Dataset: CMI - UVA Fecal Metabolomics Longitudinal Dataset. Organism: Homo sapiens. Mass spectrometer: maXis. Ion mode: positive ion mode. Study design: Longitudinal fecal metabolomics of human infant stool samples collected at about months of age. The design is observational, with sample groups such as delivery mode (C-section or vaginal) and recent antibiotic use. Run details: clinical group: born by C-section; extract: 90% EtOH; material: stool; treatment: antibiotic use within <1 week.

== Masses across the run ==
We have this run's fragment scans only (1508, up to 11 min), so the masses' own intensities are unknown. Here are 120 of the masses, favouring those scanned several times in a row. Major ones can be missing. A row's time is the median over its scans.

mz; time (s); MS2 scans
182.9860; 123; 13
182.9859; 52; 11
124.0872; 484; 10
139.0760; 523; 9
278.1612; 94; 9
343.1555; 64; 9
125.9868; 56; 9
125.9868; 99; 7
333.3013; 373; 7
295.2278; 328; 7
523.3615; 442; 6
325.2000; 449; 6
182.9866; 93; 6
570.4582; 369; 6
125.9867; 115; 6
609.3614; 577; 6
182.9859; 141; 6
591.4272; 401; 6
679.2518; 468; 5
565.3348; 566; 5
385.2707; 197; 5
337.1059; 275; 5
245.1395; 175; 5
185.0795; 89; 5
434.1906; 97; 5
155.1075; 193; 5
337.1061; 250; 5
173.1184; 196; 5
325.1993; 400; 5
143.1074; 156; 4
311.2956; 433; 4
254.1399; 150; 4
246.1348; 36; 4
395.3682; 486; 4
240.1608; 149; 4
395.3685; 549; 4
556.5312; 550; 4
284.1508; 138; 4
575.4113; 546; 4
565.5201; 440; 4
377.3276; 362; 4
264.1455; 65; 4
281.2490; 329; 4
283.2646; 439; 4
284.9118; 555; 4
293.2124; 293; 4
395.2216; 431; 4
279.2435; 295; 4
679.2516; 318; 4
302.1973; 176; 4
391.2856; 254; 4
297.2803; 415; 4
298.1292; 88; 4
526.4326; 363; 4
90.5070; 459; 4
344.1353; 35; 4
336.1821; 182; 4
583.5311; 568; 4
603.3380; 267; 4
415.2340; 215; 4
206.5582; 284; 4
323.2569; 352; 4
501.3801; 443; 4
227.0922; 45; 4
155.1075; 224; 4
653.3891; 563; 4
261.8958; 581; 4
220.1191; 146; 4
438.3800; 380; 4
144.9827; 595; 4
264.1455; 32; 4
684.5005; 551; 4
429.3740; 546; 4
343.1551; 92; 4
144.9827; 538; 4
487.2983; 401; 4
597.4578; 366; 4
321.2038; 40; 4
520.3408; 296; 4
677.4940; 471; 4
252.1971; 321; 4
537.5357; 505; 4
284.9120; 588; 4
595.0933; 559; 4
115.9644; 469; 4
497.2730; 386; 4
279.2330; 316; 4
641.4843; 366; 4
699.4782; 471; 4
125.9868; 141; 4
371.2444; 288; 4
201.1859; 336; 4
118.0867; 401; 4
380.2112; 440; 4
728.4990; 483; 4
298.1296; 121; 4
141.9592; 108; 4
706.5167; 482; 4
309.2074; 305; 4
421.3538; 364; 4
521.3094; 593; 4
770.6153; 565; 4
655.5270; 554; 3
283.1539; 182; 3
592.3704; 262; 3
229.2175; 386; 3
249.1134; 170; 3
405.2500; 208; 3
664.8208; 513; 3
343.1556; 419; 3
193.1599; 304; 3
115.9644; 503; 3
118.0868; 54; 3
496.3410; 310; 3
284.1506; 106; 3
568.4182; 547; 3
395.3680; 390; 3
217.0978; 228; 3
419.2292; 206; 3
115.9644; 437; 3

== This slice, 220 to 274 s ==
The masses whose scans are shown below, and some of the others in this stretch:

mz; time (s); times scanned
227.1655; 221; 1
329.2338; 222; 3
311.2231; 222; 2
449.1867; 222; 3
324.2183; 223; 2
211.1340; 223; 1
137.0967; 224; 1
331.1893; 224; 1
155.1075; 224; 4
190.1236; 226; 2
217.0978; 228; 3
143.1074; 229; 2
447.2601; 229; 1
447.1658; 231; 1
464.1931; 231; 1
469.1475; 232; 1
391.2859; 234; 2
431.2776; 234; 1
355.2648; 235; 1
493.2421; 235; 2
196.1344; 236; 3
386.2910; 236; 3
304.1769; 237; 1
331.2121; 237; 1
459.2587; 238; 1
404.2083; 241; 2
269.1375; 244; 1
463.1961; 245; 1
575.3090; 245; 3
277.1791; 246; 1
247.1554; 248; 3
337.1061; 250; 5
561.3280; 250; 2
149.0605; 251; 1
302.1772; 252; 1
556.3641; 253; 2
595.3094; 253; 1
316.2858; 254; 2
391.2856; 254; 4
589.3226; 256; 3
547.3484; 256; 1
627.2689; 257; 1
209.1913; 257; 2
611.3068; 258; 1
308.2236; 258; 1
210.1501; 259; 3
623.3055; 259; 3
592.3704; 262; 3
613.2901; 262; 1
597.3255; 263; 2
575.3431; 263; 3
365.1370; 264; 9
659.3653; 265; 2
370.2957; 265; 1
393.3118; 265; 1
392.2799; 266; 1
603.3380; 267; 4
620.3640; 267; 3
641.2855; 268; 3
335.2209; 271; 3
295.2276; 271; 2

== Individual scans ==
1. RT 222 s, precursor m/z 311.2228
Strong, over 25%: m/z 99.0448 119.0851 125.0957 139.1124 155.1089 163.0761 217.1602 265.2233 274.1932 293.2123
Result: Formula only (level 4): ion C18H31O4+; adduct uncertain.
Annotated peaks: 293.2123 C18H29O3+ | 274.1932 C18H26O2+• | 217.1602 C15H21O+ | 163.0761 C10H11O2+ | 139.1124 C9H15O+ | 125.0957 C8H13O+ | 119.0851 C9H11+ | 99.0448 C5H7O2+

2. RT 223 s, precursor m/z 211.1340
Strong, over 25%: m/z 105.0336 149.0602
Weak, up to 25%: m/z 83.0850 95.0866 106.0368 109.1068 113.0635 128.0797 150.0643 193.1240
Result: Likely formula C12H18O3 ([M+H]+, ion C12H19O3+).
Annotated peaks: 193.1240 C12H17O2+ | 149.0602 C9H9O2+ | 105.0336 C7H5O+ | 95.0866 C7H11+ | 83.0850 C6H11+

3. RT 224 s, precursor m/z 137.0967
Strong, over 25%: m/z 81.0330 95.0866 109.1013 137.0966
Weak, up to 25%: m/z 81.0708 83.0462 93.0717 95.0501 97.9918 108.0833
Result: Composition C9H13O+; not identified further.
Annotated peaks: 137.0966 C9H13O+ (precursor) | 109.1013 C8H13+ | 95.0866 C7H11+ | 95.0501 C6H7O+ | 81.0708 C6H9+ | 81.0330 C5H5O+

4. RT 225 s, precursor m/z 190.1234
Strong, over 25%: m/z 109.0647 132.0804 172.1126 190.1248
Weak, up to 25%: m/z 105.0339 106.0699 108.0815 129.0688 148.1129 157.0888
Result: Likely formula C12H15NO ([M+H]+, ion C12H16NO+).
Possible structures for C12H15NO [M+H]+ (probability): 6% 4-(4-methylanilino)pent-3-en-2-one, CC(=O)C=C(C)Nc1ccc(C)cc1 | 5% 3-methyl-5-(1-methylpyrrol-2-yl)cyclohex-2-en-1-one, CC1=CC(=O)CC(c2cccn2C)C1 | 89% not listed
Annotated peaks: 190.1248 C12H16NO+ (precursor) | 172.1126 C12H14N+ | 157.0888 C11H11N+• | 148.1129 C10H14N+ | 132.0804 C9H10N+ | 109.0647 C7H9O+ | 108.0815 C7H10N+ | 105.0339 C7H5O+

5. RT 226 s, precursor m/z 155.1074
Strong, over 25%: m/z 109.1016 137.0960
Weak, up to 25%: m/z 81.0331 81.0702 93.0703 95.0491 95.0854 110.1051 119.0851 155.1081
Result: Composition C9H15O2+; not identified further.
Annotated peaks: 155.1081 C9H15O2+ (precursor) | 137.0960 C9H13O+ | 109.1016 C8H13+ | 95.0854 C7H11+ | 95.0491 C6H7O+ | 81.0702 C6H9+ | 81.0331 C5H5O+

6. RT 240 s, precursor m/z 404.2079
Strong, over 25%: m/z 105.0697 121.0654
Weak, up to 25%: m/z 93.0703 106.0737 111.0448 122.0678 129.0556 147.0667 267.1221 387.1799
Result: Likely formula C22H26O6 ([M+NH4]+, ion C22H30NO6+).
Possible structures for C22H26O6 [M+NH4]+ (probability): 47% Cc1ccc(C2OC3COC(c4ccc(C)cc4)OC3C(C(O)CO)O2)cc1 | 9% Cc1ccc(C2OCC(C(O)C(O)C3COC(c4ccc(C)cc4)O3)O2)cc1 | 4% Cc1ccccc1C1OC2COC(c3ccccc3C)OC2C(C(O)CO)O1 | 3% Cc1ccc(C2OCC(C3OC(c4ccc(C)cc4)OC3C(O)CO)O2)cc1 | 37% not listed
Annotated peaks: 387.1799 C22H27O6+ | 267.1221 C14H19O5+ | 147.0667 C6H11O4+ | 129.0556 C6H9O3+ | 121.0654 C8H9O+ | 111.0448 C6H7O2+ | 105.0697 C8H9+ | 93.0703 C7H9+

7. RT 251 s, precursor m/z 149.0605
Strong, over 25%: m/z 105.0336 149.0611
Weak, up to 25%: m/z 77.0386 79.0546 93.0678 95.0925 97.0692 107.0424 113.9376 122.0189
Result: Likely formula C9H8O2 ([M+H]+, ion C9H9O2+).
Possible structures for C9H8O2 [M+H]+ (probability): 17% Cinnamic acid, O=C(O)C=Cc1ccccc1 | 7% Vinyl benzoate, C=COC(=O)c1ccccc1 | 76% not listed
Annotated peaks: 149.0611 C9H9O2+ (precursor) | 105.0336 C7H5O+ | 79.0546 C6H7+ | 77.0386 C6H5+

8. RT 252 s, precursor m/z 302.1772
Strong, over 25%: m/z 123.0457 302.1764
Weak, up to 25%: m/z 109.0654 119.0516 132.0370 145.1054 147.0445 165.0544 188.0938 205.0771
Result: No annotation.

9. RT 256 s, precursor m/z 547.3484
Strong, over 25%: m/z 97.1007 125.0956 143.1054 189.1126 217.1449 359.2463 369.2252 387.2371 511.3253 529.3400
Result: Tentative composition C28H51O10+.
Annotated peaks: 529.3400 C28H49O9+ | 511.3253 C28H47O8+ | 387.2371 C20H35O7+ | 359.2463 C19H35O6+ | 217.1449 C11H21O4+ | 189.1126 C9H17O4+ | 125.0956 C8H13O+ | 97.1007 C7H13+

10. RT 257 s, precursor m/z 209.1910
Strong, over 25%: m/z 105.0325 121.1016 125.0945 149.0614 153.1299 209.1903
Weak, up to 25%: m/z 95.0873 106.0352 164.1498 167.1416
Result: Composition C14H25O+; not identified further. A better scan would help confirm this. Much of the strong signal is not assigned to this ion.

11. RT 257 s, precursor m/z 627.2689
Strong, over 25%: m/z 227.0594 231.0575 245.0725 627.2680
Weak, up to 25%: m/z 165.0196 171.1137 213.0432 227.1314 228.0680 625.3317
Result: No annotation.

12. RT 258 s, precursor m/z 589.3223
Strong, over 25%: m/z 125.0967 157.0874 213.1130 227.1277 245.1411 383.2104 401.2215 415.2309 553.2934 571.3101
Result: Tentative composition C29H49O12+.
Annotated peaks: 571.3101 C29H47O11+ | 383.2104 C20H31O7+ | 227.1277 C12H19O4+ | 213.1130 C11H17O4+ | 157.0874 C8H13O3+ | 125.0967 C8H13O+

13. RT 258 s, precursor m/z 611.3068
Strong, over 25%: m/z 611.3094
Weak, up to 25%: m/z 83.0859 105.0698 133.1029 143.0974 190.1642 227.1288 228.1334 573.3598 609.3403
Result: Tentative composition C29H48NaO12+. Another ion of the same compound would help confirm this.

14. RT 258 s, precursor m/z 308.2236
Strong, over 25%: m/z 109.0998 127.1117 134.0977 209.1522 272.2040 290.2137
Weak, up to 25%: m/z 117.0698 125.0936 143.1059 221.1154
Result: Likely formula C18H29NO3 ([M+H]+, ion C18H30NO3+). A better scan would help confirm this.
Annotated peaks: 290.2137 C18H28NO2+ | 134.0977 C9H12N+ | 127.1117 C8H15O+ | 117.0698 C9H9+

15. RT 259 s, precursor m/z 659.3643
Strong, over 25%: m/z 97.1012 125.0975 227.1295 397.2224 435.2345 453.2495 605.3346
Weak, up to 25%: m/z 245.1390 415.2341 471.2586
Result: Tentative composition C33H55O13+. A better scan would help confirm this.
Annotated peaks: 605.3346 C33H49O10+ | 471.2586 C24H39O9+ | 453.2495 C24H37O8+ | 415.2341 C21H35O8+ | 397.2224 C21H33O7+ | 245.1390 C12H21O5+ | 227.1295 C12H19O4+ | 125.0975 C8H13O+ | 97.1012 C7H13+

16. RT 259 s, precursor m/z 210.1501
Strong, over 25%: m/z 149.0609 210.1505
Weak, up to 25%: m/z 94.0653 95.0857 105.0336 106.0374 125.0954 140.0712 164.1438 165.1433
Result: Tentative composition C12H20NO2+.
Annotated peaks: 210.1505 C12H20NO2+ (precursor) | 164.1438 C11H18N+ | 140.0712 C7H10NO2+ | 105.0336 C7H5O+ | 95.0857 C7H11+ | 94.0653 C6H8N+

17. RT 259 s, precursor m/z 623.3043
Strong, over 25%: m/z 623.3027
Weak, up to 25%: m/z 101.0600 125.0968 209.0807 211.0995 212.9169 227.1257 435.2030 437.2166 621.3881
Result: Tentative composition C30H48NaO12+. Another ion of the same compound would help confirm this.
Annotated peaks: 623.3027 C30H48NaO12+ (precursor) | 227.1257 C10H20NaO4+ | 209.0807 C11H13O4+ | 125.0968 C8H13O+ | 101.0600 C5H9O2+

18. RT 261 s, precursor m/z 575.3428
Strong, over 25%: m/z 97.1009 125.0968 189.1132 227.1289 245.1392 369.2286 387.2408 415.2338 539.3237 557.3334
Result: Tentative composition C29H51O11+.
Annotated peaks: 557.3334 C29H49O10+ | 539.3237 C29H47O9+ | 415.2338 C21H35O8+ | 387.2408 C20H35O7+ | 369.2286 C20H33O6+ | 245.1392 C12H21O5+ | 227.1289 C12H19O4+ | 189.1132 C9H17O4+ | 125.0968 C8H13O+ | 97.1009 C7H13+

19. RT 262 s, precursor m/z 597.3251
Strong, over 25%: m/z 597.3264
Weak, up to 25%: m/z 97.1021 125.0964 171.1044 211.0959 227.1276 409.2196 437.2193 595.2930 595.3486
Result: Tentative composition C29H50NaO11+. Another ion of the same compound would help confirm this.

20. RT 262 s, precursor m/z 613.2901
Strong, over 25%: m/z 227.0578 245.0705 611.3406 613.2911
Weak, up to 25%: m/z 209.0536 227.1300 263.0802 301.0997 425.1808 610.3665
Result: Not annotated.

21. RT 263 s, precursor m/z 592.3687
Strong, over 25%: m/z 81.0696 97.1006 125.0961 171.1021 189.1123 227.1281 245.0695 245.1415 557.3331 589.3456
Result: Composition C29H54NO11+; not identified further. A better scan would help confirm this.
Annotated peaks: 557.3331 C29H49O10+ | 245.1415 C15H19NO2+• | 245.0695 C13H11NO4+• | 227.1281 C12H19O4+ | 189.1123 C9H17O4+ | 171.1021 C9H15O3+ | 125.0961 C8H13O+ | 97.1006 C7H13+ | 81.0696 C6H9+

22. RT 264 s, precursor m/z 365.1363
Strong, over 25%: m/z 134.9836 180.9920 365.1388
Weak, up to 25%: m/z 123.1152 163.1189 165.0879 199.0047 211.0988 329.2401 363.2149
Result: Tentative composition C20H22NaO5+. A better scan would help confirm this. Much of the strong signal is not assigned to this ion.

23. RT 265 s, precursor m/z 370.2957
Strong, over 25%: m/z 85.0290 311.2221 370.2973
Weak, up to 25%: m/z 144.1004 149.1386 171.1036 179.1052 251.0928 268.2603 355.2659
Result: Composition C21H40NO4+; not identified further.
Annotated peaks: 370.2973 C21H40NO4+ (precursor) | 311.2221 C18H31O4+ | 85.0290 C4H5O2+

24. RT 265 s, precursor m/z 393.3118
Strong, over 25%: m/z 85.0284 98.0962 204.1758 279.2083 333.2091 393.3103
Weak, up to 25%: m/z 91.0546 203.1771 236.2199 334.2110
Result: Tentative composition C23H41N2O3+.
Annotated peaks: 393.3103 C23H41N2O3+ (precursor) | 279.2083 C16H27N2O2+ | 204.1758 C14H22N+ | 203.1771 C10H23N2O2+ | 98.0962 C6H12N+ | 91.0546 C7H7+ | 85.0284 C4H5O2+

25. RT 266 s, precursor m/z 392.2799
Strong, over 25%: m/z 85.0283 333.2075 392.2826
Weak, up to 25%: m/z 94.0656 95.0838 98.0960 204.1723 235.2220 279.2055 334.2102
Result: Precursor loses C3H9N to 333.2075. Ranked ion formulas (unconfirmed): C23H38NO4+ 0.66. If C23H38NO4+: fragments: 333.2075 C20H29O4+, 98.0960 C6H12N+, 94.0656 C6H8N+, 85.0283 C4H5O2+.

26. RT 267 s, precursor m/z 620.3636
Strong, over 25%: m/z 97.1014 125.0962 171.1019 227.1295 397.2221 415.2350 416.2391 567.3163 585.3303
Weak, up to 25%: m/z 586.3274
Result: Tentative composition C30H54NO12+.
Annotated peaks: 586.3274 C29H48NO11+ | 585.3303 C30H49O11+ | 567.3163 C30H47O10+ | 415.2350 C21H35O8+ | 397.2221 C21H33O7+ | 227.1295 C12H19O4+ | 171.1019 C9H15O3+ | 125.0962 C8H13O+ | 97.1014 C7H13+

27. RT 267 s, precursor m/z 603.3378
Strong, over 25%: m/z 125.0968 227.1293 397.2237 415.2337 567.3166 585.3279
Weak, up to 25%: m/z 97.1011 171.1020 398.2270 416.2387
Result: Tentative composition C30H51O12+.
Annotated peaks: 585.3279 C30H49O11+ | 567.3166 C30H47O10+ | 415.2337 C21H35O8+ | 397.2237 C21H33O7+ | 227.1293 C12H19O4+ | 171.1020 C9H15O3+ | 125.0968 C8H13O+ | 97.1011 C7H13+

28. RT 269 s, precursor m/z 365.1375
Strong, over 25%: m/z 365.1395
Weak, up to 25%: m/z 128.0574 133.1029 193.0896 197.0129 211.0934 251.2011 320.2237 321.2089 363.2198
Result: Tentative composition C20H22NaO5+. Another ion of the same compound would help confirm this.

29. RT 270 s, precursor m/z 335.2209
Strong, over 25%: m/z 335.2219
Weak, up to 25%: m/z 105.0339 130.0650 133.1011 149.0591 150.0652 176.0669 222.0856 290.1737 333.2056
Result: Tentative composition C18H32NaO4+. A better scan would help confirm this.

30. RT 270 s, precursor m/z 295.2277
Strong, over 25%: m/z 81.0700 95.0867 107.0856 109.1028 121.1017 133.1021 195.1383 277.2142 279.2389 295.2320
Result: By mass alone: 133.1021 C10H13+, 121.1017 C9H13+, 107.0856 C8H11+, 95.0867 C7H11+, 81.0700 C6H9+.

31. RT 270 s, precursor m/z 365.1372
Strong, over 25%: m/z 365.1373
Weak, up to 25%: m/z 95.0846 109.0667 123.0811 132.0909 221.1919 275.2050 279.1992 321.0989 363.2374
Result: Tentative composition C20H22NaO5+. Another ion of the same compound would help confirm this.

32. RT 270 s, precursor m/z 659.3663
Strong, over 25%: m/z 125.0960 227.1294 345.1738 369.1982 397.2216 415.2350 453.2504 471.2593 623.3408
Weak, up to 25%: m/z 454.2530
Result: Tentative composition C33H55O13+. A better scan would help confirm this.

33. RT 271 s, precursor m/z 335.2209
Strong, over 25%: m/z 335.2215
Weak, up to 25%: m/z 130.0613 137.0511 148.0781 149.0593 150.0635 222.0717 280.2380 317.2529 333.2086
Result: Tentative composition C18H32NaO4+. A better scan would help confirm this.

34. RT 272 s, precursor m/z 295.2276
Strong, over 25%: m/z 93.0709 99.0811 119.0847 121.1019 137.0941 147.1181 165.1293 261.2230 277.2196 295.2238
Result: By mass alone: 147.1181 C11H15+, 121.1019 C9H13+, 93.0709 C7H9+.

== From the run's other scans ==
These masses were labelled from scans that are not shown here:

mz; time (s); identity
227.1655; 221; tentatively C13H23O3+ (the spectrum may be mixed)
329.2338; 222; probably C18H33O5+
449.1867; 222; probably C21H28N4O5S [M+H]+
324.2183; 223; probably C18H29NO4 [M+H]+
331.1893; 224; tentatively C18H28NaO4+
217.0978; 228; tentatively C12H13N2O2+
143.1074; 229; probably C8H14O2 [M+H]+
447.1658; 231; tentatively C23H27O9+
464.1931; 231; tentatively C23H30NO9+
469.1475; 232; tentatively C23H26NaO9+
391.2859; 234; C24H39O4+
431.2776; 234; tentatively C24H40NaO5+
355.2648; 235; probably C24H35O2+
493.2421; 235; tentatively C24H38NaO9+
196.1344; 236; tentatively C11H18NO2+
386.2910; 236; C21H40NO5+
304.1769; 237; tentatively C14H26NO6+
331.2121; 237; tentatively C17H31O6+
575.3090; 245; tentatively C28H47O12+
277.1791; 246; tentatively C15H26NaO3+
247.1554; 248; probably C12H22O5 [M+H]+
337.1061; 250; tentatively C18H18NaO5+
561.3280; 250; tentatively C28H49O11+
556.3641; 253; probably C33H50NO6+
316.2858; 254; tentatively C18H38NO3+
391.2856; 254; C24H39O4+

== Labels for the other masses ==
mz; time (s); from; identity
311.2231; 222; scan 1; C18H31O4+
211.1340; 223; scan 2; probably C12H18O3 [M+H]+
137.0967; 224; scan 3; C9H13O+
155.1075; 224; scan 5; C9H15O2+
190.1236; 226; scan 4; probably C12H15NO [M+H]+
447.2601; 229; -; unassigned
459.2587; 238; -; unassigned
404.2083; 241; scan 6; probably C22H26O6 [M+NH4]+
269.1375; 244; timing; probably [M+Na]+ of the molecule that gives 247.1554 (C12H22O5)
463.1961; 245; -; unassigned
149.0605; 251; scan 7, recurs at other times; probably C9H8O2 [M+H]+ (perhaps background, or a peak's tail)
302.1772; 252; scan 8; unassigned
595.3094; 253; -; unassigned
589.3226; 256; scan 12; tentatively C29H49O12+
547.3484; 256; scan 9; tentatively C28H51O10+
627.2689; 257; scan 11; unassigned
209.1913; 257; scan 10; probably C14H25O+ (the spectrum may be mixed)
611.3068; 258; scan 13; tentatively C29H48NaO12+
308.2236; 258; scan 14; probably C18H29NO3 [M+H]+
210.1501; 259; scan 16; tentatively C12H20NO2+
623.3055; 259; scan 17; tentatively C30H48NaO12+
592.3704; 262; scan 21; probably C29H54NO11+
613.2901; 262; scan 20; unassigned
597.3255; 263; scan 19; tentatively C29H50NaO11+
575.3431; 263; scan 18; tentatively C29H51O11+
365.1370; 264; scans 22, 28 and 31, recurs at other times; tentatively C20H22NaO5+ (the spectrum may be mixed) (perhaps background, or a peak's tail)
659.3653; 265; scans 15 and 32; tentatively C33H55O13+
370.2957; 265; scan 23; C21H40NO4+
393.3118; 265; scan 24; tentatively C23H41N2O3+
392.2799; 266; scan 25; unassigned
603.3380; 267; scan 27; tentatively C30H51O12+
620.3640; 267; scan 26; tentatively C30H54NO12+
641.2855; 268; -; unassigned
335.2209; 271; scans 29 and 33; tentatively C18H32NaO4+
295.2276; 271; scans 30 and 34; unassigned

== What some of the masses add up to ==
- At 248 s, 2 masses probably come from one molecule, C12H22O5: 247.1554 [M+H]+ and 269.1375 [M+Na]+.